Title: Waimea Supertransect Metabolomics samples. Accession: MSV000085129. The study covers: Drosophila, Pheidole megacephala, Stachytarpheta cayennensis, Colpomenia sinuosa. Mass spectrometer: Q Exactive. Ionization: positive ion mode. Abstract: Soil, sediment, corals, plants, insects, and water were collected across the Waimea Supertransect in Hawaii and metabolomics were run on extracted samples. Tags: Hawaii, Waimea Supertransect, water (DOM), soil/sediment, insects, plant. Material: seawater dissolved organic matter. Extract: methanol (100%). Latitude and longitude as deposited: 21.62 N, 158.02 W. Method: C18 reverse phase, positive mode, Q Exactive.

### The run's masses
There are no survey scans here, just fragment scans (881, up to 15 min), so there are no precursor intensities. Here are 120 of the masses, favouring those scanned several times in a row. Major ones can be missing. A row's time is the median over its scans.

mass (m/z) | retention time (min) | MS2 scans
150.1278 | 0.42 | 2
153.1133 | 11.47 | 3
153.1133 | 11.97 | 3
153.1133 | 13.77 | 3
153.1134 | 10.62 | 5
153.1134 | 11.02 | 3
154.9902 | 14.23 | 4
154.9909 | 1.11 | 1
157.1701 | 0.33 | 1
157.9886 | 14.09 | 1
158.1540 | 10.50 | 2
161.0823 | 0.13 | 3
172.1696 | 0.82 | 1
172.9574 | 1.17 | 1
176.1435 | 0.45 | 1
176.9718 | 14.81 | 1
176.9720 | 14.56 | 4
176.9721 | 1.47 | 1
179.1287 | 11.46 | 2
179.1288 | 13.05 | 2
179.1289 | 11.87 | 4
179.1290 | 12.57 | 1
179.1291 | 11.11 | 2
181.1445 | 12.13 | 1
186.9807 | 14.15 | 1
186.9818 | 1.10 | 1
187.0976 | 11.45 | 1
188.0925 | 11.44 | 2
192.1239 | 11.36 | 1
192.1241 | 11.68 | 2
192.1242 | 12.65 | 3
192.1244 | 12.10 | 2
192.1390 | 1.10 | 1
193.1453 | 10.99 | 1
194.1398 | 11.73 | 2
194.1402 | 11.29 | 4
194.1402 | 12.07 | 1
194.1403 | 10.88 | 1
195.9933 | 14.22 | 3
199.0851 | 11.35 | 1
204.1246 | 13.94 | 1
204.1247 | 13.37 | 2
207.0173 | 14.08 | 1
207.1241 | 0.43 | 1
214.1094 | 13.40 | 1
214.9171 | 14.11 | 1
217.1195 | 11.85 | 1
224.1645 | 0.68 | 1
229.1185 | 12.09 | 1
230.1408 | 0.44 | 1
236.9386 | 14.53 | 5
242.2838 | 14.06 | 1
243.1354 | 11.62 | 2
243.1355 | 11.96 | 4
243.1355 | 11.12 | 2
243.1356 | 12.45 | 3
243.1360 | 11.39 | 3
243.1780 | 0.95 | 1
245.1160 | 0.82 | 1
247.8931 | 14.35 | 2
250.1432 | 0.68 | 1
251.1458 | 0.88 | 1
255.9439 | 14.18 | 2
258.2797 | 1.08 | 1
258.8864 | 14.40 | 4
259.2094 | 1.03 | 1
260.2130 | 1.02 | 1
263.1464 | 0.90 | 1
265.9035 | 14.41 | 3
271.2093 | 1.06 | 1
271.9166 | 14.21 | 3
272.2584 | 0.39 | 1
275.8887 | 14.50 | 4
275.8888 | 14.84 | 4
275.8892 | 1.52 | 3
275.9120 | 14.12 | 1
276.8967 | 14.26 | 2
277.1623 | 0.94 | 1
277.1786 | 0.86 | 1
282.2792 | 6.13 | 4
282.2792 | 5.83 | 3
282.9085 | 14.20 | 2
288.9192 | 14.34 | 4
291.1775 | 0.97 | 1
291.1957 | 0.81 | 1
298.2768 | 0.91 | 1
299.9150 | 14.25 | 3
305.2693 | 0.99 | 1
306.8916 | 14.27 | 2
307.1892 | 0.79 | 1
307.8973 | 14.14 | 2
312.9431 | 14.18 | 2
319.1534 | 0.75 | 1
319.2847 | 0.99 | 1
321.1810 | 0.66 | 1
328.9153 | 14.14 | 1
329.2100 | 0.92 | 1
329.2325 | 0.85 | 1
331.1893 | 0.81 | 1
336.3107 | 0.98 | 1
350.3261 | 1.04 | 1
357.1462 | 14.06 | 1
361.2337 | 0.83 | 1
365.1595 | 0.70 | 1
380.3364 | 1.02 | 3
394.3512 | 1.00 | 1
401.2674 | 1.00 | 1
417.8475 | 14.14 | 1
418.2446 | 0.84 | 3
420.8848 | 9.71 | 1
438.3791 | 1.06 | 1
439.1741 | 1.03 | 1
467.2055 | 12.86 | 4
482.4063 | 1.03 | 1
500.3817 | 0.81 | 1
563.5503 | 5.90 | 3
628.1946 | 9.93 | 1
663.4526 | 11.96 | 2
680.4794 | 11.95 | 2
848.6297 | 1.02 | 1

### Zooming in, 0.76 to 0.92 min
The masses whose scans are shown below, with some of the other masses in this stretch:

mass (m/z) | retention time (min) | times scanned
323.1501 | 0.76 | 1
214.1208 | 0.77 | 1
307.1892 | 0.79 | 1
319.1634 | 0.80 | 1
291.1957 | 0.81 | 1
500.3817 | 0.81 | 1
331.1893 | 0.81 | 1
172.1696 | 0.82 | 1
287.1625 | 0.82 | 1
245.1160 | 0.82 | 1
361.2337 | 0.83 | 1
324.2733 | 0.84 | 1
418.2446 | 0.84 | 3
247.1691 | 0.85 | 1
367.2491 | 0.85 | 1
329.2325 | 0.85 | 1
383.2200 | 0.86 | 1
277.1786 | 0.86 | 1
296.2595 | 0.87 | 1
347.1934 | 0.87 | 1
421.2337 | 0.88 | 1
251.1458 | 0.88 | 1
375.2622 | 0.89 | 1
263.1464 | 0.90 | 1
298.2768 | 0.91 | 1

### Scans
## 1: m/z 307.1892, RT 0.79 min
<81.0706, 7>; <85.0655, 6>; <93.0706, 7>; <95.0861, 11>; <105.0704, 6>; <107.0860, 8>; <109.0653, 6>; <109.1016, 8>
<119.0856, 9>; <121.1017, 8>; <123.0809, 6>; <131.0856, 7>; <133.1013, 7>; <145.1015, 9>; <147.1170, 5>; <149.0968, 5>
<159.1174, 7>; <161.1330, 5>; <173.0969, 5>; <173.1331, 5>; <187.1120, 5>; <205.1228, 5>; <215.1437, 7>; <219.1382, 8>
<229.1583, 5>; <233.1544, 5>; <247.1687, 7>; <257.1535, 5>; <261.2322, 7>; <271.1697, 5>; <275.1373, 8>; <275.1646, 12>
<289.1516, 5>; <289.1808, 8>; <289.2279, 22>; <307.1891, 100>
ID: Losses from the precursor: H2O to 289.1808, CH4O to 275.1646, 2 H2O to 271.1697, C2H4O2 to 247.1687. Fragments with one fitting formula: 145.1015 C11H13+, 121.1017 C9H13+, 119.0856 C9H11+, 109.1016 C8H13+, 95.0861 C7H11+.

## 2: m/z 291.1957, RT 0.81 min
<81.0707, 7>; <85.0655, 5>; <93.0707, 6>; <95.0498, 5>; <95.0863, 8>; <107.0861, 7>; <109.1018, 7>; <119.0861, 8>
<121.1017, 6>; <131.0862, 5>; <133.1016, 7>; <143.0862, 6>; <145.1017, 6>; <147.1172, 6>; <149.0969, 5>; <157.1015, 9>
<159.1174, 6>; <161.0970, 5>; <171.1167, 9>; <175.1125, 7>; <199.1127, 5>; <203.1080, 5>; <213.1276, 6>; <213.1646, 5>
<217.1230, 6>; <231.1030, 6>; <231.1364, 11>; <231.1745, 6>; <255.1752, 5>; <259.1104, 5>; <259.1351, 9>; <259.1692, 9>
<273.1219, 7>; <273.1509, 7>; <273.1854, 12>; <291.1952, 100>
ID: Peaks explained: 273.1854 C18H25O2+, 171.1167 C13H15+, 157.1015 C12H13+. The ion is C18H27O3+.

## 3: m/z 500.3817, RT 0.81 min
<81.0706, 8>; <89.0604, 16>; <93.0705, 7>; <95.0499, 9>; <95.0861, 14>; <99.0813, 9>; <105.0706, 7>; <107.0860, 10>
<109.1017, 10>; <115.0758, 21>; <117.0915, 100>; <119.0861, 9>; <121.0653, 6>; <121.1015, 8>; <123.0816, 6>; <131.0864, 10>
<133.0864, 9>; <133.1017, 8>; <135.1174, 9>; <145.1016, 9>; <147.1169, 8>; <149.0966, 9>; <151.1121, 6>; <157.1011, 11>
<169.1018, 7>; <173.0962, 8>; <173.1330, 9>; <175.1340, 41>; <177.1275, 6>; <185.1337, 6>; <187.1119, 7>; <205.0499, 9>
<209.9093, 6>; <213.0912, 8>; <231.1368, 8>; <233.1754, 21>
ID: Fragments with one fitting formula: 117.0915 C6H13O2+, 115.0758 C6H11O2+, 109.1017 C8H13+, 95.0861 C7H11+, 89.0604 C4H9O2+. Often a marker: 89.0604 (polyethylene glycol unit); isomers are possible.

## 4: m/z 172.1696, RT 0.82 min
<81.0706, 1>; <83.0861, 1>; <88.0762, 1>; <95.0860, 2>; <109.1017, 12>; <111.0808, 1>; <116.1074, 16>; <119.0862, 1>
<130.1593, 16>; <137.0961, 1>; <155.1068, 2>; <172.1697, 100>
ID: Peaks explained: 130.1593 C8H20N+, 116.1074 C6H14NO+. Likely formula C10H21NO ([M+H]+, ion C10H22NO+).

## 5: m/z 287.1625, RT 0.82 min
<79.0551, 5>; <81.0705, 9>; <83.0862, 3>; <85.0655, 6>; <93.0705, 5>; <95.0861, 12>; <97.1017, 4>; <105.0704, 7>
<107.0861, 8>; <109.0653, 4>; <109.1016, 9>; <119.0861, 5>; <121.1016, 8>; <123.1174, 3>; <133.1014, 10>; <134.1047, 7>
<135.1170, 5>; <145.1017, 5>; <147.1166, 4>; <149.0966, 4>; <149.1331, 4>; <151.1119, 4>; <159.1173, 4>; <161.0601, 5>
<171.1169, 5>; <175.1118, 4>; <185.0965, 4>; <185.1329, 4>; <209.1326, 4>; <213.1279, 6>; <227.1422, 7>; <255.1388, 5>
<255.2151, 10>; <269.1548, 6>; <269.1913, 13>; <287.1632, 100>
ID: Losses from the precursor: C2H4O2 to 227.1422. Fragments with one fitting formula: 133.1014 C10H13+, 121.1016 C9H13+, 109.1016 C8H13+, 95.0861 C7H11+, 81.0705 C6H9+.

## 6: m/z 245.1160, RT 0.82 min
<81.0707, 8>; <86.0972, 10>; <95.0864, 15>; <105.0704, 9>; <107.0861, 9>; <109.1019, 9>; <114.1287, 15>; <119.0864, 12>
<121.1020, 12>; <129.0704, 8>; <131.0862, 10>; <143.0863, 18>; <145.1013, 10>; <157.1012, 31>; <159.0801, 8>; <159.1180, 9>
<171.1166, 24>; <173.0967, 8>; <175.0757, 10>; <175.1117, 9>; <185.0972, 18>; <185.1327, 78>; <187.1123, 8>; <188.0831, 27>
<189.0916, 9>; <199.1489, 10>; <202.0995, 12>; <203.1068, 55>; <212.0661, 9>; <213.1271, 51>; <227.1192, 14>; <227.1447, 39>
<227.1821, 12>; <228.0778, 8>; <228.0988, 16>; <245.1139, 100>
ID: Losses from the precursor: C2H2O to 203.1068, C2H2O3 to 171.1166. Fragments with one fitting formula: 145.1013 C11H13+, 121.1020 C9H13+, 119.0864 C9H11+, 114.1287 C7H16N+, 95.0864 C7H11+.

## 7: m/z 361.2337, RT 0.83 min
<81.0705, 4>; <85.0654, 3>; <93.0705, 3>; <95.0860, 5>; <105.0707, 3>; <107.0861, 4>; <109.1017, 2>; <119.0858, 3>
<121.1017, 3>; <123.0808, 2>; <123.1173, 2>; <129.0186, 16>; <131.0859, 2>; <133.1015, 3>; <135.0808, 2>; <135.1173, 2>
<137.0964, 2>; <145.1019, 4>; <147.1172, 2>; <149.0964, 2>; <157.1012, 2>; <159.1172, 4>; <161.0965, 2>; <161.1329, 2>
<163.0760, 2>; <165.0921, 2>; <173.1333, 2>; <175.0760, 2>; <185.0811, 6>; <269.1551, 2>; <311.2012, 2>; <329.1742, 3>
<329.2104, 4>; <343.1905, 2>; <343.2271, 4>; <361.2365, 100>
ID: Likely formula C20H34O4 ([M+Na]+, ion C20H34NaO4+). A better scan would help confirm this.

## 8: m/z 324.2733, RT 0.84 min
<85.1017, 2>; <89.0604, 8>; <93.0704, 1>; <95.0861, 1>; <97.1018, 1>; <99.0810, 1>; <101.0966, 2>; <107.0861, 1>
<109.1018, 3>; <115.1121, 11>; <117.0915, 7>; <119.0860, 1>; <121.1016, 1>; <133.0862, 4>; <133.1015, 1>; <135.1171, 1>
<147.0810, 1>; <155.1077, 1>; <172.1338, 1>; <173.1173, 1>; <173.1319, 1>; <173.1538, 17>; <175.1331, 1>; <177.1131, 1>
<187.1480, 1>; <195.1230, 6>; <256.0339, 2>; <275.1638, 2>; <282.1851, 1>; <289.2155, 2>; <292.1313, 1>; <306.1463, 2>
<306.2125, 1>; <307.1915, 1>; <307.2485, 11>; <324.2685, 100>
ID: Losses from the precursor: NH3 to 307.2485. Fragments with one fitting formula: 117.0915 C6H13O2+, 115.1121 C7H15O+, 109.1018 C8H13+, 89.0604 C4H9O2+, 85.1017 C6H13+. Often a marker: 89.0604 (polyethylene glycol unit); isomers are possible.

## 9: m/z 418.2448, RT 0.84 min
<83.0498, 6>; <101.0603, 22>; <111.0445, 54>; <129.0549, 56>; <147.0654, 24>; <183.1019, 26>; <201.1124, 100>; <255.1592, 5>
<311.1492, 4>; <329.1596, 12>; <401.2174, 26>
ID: Fragment formulas: 201.1124 C10H17O4+, 129.0549 C6H9O3+. Level 3: C20H32O8 | [M+NH4]+ | (AA-BD)2 cylic or isomer | O=C1CCCCC(=O)OCCCCOC(=O)CCCCC(=O)OCCCCO1

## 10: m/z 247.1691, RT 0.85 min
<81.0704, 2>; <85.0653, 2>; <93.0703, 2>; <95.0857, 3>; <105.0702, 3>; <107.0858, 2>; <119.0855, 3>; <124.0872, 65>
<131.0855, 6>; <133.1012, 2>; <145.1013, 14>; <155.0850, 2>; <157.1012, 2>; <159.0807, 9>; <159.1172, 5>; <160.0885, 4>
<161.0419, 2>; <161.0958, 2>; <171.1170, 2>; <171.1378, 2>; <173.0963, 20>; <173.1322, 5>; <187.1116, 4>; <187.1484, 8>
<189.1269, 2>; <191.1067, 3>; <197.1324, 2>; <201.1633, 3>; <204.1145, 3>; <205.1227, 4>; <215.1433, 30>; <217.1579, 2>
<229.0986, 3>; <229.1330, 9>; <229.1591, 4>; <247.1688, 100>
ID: The ion at 124.0872 would be the monomer if this is a proton-bound dimer. Losses from the precursor: CH4O to 215.1433, C2H4O2 to 187.1484. Fragments with one fitting formula: 159.1172 C12H15+, 145.1013 C11H13+, 131.0855 C10H11+.

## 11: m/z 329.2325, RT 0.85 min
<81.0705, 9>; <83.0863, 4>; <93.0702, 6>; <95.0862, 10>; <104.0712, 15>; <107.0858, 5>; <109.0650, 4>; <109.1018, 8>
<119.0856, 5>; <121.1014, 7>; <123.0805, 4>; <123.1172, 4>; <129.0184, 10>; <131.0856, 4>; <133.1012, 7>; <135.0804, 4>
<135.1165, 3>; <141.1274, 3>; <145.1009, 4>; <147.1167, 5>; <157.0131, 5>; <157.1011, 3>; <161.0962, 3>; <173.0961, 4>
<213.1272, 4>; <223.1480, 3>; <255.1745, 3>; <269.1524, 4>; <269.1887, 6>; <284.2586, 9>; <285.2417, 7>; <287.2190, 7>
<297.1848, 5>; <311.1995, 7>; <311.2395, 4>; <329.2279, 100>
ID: Fragments with one fitting formula: 121.1014 C9H13+, 109.1018 C8H13+, 104.0712 C4H10NO2+, 95.0862 C7H11+, 81.0705 C6H9+.

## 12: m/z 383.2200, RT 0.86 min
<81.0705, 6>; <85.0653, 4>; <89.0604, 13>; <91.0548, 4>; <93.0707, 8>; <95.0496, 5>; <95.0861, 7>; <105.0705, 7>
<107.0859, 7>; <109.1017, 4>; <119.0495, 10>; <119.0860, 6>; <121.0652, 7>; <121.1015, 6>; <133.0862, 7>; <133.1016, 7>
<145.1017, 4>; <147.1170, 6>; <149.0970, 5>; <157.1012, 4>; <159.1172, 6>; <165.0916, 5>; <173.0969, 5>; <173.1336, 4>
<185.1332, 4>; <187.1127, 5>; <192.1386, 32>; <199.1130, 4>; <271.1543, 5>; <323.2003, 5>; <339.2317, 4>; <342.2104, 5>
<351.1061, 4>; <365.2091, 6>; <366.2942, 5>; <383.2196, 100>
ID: Peaks explained: 133.1016 C10H13+, 119.0495 C8H7O+, 107.0859 C8H11+, 105.0705 C8H9+, 95.0861 C7H11+, 93.0707 C7H9+. Tentative composition C22H32NaO4+.

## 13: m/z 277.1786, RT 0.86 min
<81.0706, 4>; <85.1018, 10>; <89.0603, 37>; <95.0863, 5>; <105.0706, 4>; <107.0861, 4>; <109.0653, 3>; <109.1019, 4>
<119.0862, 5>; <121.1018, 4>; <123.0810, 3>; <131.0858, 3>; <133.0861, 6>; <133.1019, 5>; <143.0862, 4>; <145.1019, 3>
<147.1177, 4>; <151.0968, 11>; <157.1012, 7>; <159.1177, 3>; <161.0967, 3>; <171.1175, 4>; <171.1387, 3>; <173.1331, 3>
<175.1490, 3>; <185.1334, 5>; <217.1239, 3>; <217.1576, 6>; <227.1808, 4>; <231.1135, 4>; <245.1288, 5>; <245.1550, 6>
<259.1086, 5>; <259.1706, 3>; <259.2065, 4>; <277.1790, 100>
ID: Losses from the precursor: C2H4O2 to 217.1576. Fragments with one fitting formula: 133.1019 C10H13+, 119.0862 C9H11+, 95.0863 C7H11+, 89.0603 C4H9O2+, 85.1018 C6H13+. Often a marker: 89.0603 (polyethylene glycol unit); isomers are possible.

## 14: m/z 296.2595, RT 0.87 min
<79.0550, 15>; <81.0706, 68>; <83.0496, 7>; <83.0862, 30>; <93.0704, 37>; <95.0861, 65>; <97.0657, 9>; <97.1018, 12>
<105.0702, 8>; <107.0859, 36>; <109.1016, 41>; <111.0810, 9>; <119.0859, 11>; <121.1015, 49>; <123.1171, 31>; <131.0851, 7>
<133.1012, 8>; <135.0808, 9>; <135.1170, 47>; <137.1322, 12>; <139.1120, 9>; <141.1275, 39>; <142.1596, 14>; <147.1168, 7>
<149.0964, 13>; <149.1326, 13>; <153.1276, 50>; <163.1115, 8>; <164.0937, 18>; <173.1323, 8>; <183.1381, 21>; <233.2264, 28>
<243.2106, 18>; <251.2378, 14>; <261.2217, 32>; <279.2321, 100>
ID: Assigned ions: 279.2321 C18H31O2+, 153.1276 C10H17O+, 135.1170 C10H15+, 121.1015 C9H13+, 95.0861 C7H11+, 81.0706 C6H9+. Tentatively the lipid FA 18:2;O amide (C18H33NO2, [M+H]+).

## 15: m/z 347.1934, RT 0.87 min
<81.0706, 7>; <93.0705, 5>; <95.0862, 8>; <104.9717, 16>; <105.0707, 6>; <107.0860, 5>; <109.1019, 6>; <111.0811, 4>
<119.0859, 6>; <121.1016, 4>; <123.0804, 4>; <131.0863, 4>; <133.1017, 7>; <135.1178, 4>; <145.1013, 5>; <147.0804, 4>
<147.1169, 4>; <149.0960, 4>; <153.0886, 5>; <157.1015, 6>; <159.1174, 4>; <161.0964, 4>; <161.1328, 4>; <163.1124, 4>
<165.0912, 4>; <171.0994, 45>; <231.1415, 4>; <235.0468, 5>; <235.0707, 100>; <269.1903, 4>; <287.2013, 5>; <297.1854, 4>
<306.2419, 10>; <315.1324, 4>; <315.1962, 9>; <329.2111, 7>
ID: Fragments with one fitting formula: 133.1017 C10H13+, 119.0859 C9H11+, 109.1019 C8H13+, 95.0862 C7H11+, 81.0706 C6H9+.

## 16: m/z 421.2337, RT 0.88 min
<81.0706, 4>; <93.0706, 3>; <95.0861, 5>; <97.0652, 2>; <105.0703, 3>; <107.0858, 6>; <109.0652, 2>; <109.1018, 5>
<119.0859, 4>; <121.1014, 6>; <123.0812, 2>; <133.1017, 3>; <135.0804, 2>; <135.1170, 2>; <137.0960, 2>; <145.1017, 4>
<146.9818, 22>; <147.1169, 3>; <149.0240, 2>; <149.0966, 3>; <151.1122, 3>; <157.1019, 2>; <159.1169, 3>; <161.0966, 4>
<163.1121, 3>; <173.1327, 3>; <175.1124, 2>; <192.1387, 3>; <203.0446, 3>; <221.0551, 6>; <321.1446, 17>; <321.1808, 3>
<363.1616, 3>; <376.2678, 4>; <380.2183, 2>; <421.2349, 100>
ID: Assigned product ions: 321.1446 C12H27NaO6P+, 221.0551 C6H15NaO5P+, 146.9818 C2H5NaO4P+, 107.0858 C8H11+. Tentatively Tri(butoxyethyl)phosphate, CCCCOCCOP(=O)(OCCOCCCC)OCCOCCCC (C18H39O7P, [M+Na]+).
Possible structures for C18H39O7P [M+Na]+ (probability):
Tri(butoxyethyl)phosphate, CCCCOCCOP(=O)(OCCOCCCC)OCCOCCCC 58%
none of these 42%

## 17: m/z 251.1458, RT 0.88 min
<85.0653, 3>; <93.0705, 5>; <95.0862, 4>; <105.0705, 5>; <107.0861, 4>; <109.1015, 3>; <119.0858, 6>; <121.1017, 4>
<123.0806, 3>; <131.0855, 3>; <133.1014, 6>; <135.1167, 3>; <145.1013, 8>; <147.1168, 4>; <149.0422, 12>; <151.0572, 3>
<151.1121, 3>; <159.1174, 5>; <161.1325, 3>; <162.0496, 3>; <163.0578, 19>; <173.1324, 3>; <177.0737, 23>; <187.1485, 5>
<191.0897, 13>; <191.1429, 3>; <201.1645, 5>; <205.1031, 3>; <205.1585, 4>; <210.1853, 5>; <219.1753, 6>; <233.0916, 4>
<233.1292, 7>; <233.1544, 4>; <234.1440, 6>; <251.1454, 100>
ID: Ranked ion formulas (unconfirmed): C15H23OS+, score 0.47. Fragments with one fitting formula: 145.1013 C11H13+, 133.1014 C10H13+, 119.0858 C9H11+, 105.0705 C8H9+, 93.0705 C7H9+.

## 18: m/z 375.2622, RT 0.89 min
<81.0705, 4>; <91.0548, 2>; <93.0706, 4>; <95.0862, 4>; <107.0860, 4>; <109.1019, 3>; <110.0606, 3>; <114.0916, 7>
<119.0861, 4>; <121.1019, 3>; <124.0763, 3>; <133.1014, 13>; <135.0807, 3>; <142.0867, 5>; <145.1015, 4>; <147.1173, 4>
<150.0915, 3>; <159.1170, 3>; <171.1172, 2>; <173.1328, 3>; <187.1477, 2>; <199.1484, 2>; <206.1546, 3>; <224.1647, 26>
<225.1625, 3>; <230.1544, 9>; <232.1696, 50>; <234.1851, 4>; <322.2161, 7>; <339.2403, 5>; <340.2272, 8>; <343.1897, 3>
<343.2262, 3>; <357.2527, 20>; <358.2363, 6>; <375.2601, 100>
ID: Losses from the precursor: NH3 to 358.2363, H2O to 357.2527, H2O + NH3 to 340.2272. Fragments with one fitting formula: 147.1173 C11H15+, 133.1014 C10H13+, 107.0860 C8H11+, 95.0862 C7H11+, 81.0705 C6H9+.

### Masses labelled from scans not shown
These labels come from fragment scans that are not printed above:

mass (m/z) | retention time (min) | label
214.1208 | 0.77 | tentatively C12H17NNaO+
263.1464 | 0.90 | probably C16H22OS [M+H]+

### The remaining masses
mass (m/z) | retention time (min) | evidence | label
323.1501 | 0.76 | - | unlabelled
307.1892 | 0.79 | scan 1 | unlabelled
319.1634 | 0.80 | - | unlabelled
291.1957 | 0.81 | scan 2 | C18H27O3+
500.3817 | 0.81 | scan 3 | unlabelled
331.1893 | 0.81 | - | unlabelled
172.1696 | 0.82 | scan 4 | probably C10H21NO [M+H]+
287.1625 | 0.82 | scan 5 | unlabelled
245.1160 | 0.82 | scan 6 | unlabelled
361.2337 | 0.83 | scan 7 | probably C20H34O4 [M+Na]+
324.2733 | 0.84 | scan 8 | unlabelled
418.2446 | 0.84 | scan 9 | tentatively (AA-BD)2 cylic or an isomer, C20H32O8 [M+NH4]+, usually a lab contaminant
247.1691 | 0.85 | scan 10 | unlabelled
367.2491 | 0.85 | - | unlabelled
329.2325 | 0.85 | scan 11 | unlabelled
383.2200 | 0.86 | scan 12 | tentatively C22H32NaO4+
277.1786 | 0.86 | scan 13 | unlabelled
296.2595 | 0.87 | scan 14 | tentatively FA 18:2;O amide, C18H33NO2 [M+H]+
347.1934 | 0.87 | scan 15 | unlabelled
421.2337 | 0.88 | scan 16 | tentatively Tri(butoxyethyl)phosphate, C18H39O7P [M+Na]+, usually a lab contaminant
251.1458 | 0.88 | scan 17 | unlabelled
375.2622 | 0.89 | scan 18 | unlabelled
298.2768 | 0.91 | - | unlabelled